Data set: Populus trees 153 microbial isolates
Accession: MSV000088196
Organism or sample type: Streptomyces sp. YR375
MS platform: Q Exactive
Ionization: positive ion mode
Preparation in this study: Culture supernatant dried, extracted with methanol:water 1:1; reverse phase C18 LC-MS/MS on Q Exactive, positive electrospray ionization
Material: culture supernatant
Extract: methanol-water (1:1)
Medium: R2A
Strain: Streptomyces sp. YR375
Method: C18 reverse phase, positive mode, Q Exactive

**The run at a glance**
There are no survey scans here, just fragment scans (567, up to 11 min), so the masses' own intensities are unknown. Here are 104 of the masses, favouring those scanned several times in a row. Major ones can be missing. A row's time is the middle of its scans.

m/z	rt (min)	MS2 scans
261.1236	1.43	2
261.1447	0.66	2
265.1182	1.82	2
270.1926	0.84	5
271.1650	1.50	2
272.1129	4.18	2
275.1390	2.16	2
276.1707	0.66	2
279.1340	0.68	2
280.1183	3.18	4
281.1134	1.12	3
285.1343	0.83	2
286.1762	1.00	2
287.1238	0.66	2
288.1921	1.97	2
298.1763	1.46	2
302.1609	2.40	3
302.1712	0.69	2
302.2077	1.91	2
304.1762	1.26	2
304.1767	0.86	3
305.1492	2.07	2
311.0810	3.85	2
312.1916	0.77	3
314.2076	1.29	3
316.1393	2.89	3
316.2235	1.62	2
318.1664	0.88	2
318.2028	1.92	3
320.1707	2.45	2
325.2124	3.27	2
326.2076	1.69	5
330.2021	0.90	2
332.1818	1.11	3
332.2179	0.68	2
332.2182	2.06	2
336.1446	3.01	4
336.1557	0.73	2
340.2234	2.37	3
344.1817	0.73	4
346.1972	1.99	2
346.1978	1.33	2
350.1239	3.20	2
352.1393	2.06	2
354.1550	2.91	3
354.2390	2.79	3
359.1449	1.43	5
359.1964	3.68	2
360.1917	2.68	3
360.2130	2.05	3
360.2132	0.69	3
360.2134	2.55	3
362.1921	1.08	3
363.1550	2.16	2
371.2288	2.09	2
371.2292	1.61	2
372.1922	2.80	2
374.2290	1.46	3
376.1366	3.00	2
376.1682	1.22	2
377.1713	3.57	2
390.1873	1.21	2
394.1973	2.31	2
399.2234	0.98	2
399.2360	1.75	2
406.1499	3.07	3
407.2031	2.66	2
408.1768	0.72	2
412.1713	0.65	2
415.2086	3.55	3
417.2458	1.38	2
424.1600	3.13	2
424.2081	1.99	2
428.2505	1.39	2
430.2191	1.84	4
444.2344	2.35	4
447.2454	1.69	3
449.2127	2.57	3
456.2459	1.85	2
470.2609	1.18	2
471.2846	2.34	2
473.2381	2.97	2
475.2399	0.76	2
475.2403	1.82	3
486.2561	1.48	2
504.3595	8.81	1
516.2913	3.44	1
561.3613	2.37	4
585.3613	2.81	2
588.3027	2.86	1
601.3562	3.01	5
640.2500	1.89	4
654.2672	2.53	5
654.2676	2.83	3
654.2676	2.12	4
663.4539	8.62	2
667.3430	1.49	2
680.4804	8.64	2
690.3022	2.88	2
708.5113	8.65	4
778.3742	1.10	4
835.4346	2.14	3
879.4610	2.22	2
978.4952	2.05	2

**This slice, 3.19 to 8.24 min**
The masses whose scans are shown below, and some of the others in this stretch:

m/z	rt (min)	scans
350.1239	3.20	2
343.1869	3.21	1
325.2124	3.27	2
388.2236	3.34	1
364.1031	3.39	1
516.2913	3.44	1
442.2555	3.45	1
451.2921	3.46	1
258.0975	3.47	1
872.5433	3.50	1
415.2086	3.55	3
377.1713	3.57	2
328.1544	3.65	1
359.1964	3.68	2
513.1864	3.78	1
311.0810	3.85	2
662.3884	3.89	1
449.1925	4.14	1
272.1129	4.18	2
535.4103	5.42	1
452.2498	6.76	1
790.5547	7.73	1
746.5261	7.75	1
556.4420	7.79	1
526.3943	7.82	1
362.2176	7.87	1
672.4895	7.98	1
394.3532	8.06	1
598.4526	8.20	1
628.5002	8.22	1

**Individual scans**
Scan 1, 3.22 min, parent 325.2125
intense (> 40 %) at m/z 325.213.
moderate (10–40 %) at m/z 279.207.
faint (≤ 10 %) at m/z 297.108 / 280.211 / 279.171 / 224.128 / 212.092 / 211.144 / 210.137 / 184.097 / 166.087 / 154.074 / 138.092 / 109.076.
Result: Ion formula C17H29N2O4+; adduct and structure open.
Peak formulas, by exact mass: 325.213 C17H29N2O4+ (precursor); 279.207 C16H27N2O2+; 279.171 C15H23N2O3+; 224.128 C12H18NO3+; 212.092 C10H14NO4+; 211.144 C11H19N2O2+; 210.137 C11H18N2O2+•; 184.097 C9H14NO3+; 166.087 C9H12NO2+; 154.074 C7H10N2O2+•; 138.092 C8H12NO+; 109.076 C6H9N2+

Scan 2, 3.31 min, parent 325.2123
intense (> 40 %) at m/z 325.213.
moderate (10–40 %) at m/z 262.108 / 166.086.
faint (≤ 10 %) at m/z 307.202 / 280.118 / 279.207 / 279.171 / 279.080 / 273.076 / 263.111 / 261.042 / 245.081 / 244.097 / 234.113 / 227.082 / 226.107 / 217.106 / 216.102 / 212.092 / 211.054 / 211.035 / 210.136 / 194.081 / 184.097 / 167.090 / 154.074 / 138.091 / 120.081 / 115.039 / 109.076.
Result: Ion formula C17H29N2O4+; adduct and structure open.
Peak formulas, by exact mass: 325.213 C17H29N2O4+ (precursor); 307.202 C17H27N2O3+; 279.207 C16H27N2O2+; 279.171 C15H23N2O3+; 226.107 C11H16NO4+; 212.092 C10H14NO4+; 210.136 C11H18N2O2+•; 194.081 C10H12NO3+; 184.097 C9H14NO3+; 166.086 C9H12NO2+; 154.074 C7H10N2O2+•; 138.091 C8H12NO+; 120.081 C8H10N+; 115.039 C5H7O3+; 109.076 C6H9N2+

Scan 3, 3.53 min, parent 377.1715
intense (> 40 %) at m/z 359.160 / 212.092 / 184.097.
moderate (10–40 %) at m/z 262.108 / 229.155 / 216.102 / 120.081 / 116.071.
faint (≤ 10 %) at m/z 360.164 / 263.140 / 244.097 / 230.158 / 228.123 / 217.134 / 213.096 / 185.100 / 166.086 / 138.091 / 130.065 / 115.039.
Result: Ion C19H25N2O6+, likely [M+H]+ of C19H24N2O6; structure open. Class: Carboxylic acids and derivatives.
Peak formulas, by exact mass: 359.160 C19H23N2O5+; 262.108 C14H16NO4+; 244.097 C14H14NO3+; 229.155 C11H21N2O3+; 216.102 C13H14NO2+; 212.092 C10H14NO4+; 184.097 C9H14NO3+; 166.086 C9H12NO2+; 138.091 C8H12NO+; 120.081 C8H10N+; 116.071 C5H10NO2+

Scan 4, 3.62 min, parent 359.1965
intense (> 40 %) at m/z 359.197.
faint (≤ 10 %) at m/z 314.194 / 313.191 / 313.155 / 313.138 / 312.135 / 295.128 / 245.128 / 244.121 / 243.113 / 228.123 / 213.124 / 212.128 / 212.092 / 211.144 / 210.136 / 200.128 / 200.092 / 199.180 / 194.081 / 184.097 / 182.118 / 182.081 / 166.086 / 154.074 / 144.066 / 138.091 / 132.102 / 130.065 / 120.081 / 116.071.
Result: Ion C20H27N2O4+, likely [M+H]+ of C20H26N2O4; structure open.
Peak formulas, by exact mass: 359.197 C20H27N2O4+ (precursor); 313.191 C19H25N2O2+; 313.155 C18H21N2O3+; 245.128 C14H17N2O2+; 244.121 C14H16N2O2+•; 243.113 C14H15N2O2+; 228.123 C11H18NO4+; 213.124 C10H17N2O3+; 212.128 C11H18NO3+; 212.092 C10H14NO4+; 211.144 C11H19N2O2+; 210.136 C11H18N2O2+•; 200.128 C10H18NO3+; 200.092 C9H14NO4+; 194.081 C10H12NO3+; 184.097 C9H14NO3+; 182.118 C10H16NO2+; 182.081 C9H12NO3+; 166.086 C9H12NO2+; 154.074 C7H10N2O2+•; 144.066 C6H10NO3+; 138.091 C8H12NO+; 132.102 C6H14NO2+; 130.065 C9H8N+; 120.081 C8H10N+; 116.071 C5H10NO2+

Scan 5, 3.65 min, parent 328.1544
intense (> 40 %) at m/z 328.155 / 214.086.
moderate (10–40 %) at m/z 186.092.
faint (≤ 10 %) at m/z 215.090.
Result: Ion C19H22NO4+, likely [M+H]+ of C19H21NO4; structure open.
Peak formulas, by exact mass: 328.155 C19H22NO4+ (precursor); 214.086 C13H12NO2+; 186.092 C12H12NO+

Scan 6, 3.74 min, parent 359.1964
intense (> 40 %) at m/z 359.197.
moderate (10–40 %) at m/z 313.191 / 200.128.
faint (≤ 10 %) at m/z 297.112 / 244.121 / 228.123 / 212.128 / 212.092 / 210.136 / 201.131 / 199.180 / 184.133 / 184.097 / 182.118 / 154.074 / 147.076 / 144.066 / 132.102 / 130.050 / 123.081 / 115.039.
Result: Ion C20H27N2O4+, likely [M+H]+ of C20H26N2O4; structure open.
Peak formulas, by exact mass: 359.197 C20H27N2O4+ (precursor); 313.191 C19H25N2O2+; 244.121 C14H16N2O2+•; 228.123 C11H18NO4+; 212.128 C11H18NO3+; 212.092 C10H14NO4+; 210.136 C11H18N2O2+•; 200.128 C10H18NO3+; 184.133 C10H18NO2+; 184.097 C9H14NO3+; 182.118 C10H16NO2+; 154.074 C7H10N2O2+•; 147.076 C5H11N2O3+; 132.102 C6H14NO2+; 130.050 C5H8NO3+

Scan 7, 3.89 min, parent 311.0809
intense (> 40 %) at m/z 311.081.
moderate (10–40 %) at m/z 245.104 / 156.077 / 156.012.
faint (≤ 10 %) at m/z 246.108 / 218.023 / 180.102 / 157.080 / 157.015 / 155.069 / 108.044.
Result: Neutral formula C12H14N4O4S ([M+H]+); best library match Sulfadimethoxine, SMILES COc1cc(NS(=O)(=O)c2ccc(N)cc2)nc(OC)n1.
Peak formulas, by exact mass: 311.081 C12H15N4O4S+ (precursor); 245.104 C12H13N4O2+; 218.023 C6H8N3O4S+ (*S(=O)(=O)Nc1cc(OC)nc(OC)n1); 156.077 C6H10N3O2+ (*Nc1cc(OC)nc(OC)n1); 156.012 C6H6NO2S+ (*S(=O)(=O)c1ccc(N)cc1); 108.044 C6H6NO+

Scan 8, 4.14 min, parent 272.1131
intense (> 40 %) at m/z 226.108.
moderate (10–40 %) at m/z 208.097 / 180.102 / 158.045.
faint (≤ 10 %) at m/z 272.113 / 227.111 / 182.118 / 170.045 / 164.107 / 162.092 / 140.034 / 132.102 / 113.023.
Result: Ion C12H18NO6+, likely [M+H]+ of C12H17NO6; structure open.
Peak formulas, by exact mass: 272.113 C12H18NO6+ (precursor); 226.108 C11H16NO4+; 208.097 C11H14NO3+; 182.118 C10H16NO2+; 180.102 C10H14NO2+; 164.107 C10H14NO+; 158.045 C6H8NO4+; 132.102 C6H14NO2+; 113.023 C5H5O3+

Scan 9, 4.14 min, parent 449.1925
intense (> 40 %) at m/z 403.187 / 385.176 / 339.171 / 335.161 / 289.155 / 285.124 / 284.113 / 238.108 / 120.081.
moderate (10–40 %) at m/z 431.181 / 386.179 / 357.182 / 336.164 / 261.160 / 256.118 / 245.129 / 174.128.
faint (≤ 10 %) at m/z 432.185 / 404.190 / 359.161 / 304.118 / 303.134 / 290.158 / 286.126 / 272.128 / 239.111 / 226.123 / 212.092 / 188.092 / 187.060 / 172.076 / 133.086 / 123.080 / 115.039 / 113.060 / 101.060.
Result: Ion C22H29N2O8+, likely [M+H]+ of C22H28N2O8; structure open.
Peak formulas, by exact mass: 431.181 C22H27N2O7+; 403.187 C21H27N2O6+; 385.176 C21H25N2O5+; 359.161 C19H23N2O5+; 357.182 C20H25N2O4+; 339.171 C20H23N2O3+; 335.161 C17H23N2O5+; 304.118 C16H18NO5+; 303.134 C16H19N2O4+; 289.155 C16H21N2O3+; 285.124 C16H17N2O3+; 284.113 C13H18NO6+; 272.128 C16H18NO3+; 261.160 C15H21N2O2+; 256.118 C12H18NO5+; 245.129 C14H17N2O2+; 238.108 C12H16NO4+; 226.123 C15H16NO+; 212.092 C10H14NO4+; 188.092 C8H14NO4+; 187.060 C8H11O5+; 174.128 C12H16N+; 172.076 C11H10NO+; 133.086 C6H13O3+; 123.080 C8H11O+; 120.081 C8H10N+; 115.039 C5H7O3+; 113.060 C6H9O2+; 101.060 C5H9O2+

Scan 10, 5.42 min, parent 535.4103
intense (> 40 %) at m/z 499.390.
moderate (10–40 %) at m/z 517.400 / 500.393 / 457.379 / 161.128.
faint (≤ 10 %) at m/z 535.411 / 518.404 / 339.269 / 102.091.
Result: Ion C31H55N2O5+, likely [M+H]+ of C31H54N2O5; structure open.
Peak formulas, by exact mass: 535.411 C31H55N2O5+ (precursor); 517.400 C31H53N2O4+; 499.390 C31H51N2O3+; 457.379 C29H49N2O2+; 161.128 C7H17N2O2+
Chance of each structure for C31H54N2O5 [M+H]+: 6% CC(=O)N(O)CCCCCNC(=O)CCC(C)C1CCC2C3C(O)CC4CC(O)CCC4(C)C3CCC12C (in silico); 5% CC(=O)N(O)CCCCCNC(=O)CCC(C)C1CCC2C3CCC4CC(O)CCC4(C)C3CC(O)C12C (in silico); 89% other

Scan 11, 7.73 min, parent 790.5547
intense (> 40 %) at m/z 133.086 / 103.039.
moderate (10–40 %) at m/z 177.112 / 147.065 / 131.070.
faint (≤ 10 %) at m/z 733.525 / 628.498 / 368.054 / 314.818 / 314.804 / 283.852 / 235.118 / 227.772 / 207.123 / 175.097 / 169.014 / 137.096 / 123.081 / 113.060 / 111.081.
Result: Ion C38H80NO15+, likely [M+NH4]+ of C38H76O15; structure open.
Peak formulas, by exact mass: 235.118 C10H19O6+; 207.123 C9H19O5+; 177.112 C8H17O4+; 175.097 C8H15O4+; 147.065 C6H11O4+; 137.096 C9H13O+; 133.086 C6H13O3+; 131.070 C6H11O3+; 123.081 C8H11O+; 113.060 C6H9O2+; 111.081 C7H11O+; 103.039 C4H7O3+
Chance of each structure for C38H76O15 [M+NH4]+: 10% CCCCCCCCOCCOCCOCCOCCOCCOCCOCCOCCOCCOCCOCCOCCOCC(=O)OC(C)(C)C; 4% CCCCCCCCCCCCOCCOCCOCCOCCOCCOCCOCCOCCOCCOCCOCCOCCOCC(=O)O; 86% other

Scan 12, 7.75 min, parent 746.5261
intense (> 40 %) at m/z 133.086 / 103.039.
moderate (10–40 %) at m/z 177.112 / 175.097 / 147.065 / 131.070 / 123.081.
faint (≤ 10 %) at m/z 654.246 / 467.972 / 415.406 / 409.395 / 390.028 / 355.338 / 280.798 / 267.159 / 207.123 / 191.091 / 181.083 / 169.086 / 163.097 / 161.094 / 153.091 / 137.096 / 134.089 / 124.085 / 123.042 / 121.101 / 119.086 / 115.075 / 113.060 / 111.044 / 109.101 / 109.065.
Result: Ion C36H76NO14+, likely [M+NH4]+ of C36H72O14; structure open.
Peak formulas, by exact mass: 267.159 C15H23O4+; 207.123 C9H19O5+; 191.091 C8H15O5+; 177.112 C8H17O4+; 175.097 C8H15O4+; 169.086 C9H13O3+; 163.097 C7H15O4+; 153.091 C9H13O2+; 147.065 C6H11O4+; 137.096 C9H13O+; 133.086 C6H13O3+; 131.070 C6H11O3+; 123.081 C8H11O+; 121.101 C9H13+; 119.086 C9H11+; 115.075 C6H11O2+; 113.060 C6H9O2+; 111.044 C6H7O2+; 109.101 C8H13+; 109.065 C7H9O+; 103.039 C4H7O3+
Chance of each structure for C36H72O14 [M+NH4]+: 20% CCCCCCCCCCCCOCCOCCOCCOCCOCCOCCOCCOCCOCCOCCOCCOCC(=O)O; 19% CCCCCCCCOCCOCCOCCOCCOCCOCCOCCOCCOCCOCCOCCOCC(=O)OC(C)(C)C; 61% other

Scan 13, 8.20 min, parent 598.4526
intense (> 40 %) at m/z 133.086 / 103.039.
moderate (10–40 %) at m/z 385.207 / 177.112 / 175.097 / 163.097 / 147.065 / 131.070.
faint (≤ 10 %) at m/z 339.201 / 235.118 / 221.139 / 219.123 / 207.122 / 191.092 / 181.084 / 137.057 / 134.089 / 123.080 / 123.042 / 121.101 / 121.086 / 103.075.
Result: Ion C30H64NO10+, likely [M+NH4]+ of C30H60O10; structure open.
Peak formulas, by exact mass: 385.207 C16H33O10+; 339.201 C15H31O8+; 235.118 C10H19O6+; 207.122 C9H19O5+; 191.092 C8H15O5+; 177.112 C8H17O4+; 175.097 C8H15O4+; 163.097 C7H15O4+; 147.065 C6H11O4+; 133.086 C6H13O3+; 131.070 C6H11O3+; 123.080 C8H11O+; 103.075 C5H11O2+; 103.039 C4H7O3+
Chance of each structure for C30H60O10 [M+NH4]+: 13% CCCCCCCCCCCCCCOCCOCCOCCOCCOCCOCCOCCOCC(=O)O; 6% CCCCCCCCCCCCCCOC(=O)COCCOCCOCCOCCOCCOCCOCCO (in silico); 5% CCCCCCCCCCOCCOCCOCCOCCOCCOCCOCCOCC(=O)OC(C)(C)C; 76% other

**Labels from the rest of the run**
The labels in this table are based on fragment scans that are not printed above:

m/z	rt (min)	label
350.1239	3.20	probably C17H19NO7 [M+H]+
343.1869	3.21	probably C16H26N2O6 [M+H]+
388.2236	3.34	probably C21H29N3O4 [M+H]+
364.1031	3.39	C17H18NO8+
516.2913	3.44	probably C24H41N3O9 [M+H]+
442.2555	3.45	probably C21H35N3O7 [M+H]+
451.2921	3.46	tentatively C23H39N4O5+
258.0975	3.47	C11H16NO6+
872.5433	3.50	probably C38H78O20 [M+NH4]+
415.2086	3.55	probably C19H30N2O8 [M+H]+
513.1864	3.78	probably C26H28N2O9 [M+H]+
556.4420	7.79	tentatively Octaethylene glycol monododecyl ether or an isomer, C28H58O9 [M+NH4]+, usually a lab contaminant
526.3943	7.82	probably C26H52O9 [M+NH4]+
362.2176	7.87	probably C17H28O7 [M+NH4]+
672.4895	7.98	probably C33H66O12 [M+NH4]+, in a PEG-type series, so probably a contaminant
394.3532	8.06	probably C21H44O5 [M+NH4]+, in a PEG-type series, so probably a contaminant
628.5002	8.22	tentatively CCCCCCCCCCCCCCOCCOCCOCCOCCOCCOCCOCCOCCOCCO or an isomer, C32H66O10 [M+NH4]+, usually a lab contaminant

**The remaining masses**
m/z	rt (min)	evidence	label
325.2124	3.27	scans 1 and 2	C17H29N2O4+
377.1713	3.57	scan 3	probably C19H24N2O6 [M+H]+
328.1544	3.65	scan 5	probably C19H21NO4 [M+H]+
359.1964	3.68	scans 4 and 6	probably C20H26N2O4 [M+H]+
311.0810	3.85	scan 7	putatively Sulfadimethoxine, C12H14N4O4S [M+H]+, often an added standard
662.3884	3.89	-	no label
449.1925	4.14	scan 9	probably C22H28N2O8 [M+H]+
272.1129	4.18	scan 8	probably C12H17NO6 [M+H]+
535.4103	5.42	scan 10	probably C31H54N2O5 [M+H]+
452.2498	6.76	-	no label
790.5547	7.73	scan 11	probably C38H76O15 [M+NH4]+
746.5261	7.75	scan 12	probably C36H72O14 [M+NH4]+
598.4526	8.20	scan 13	probably C30H60O10 [M+NH4]+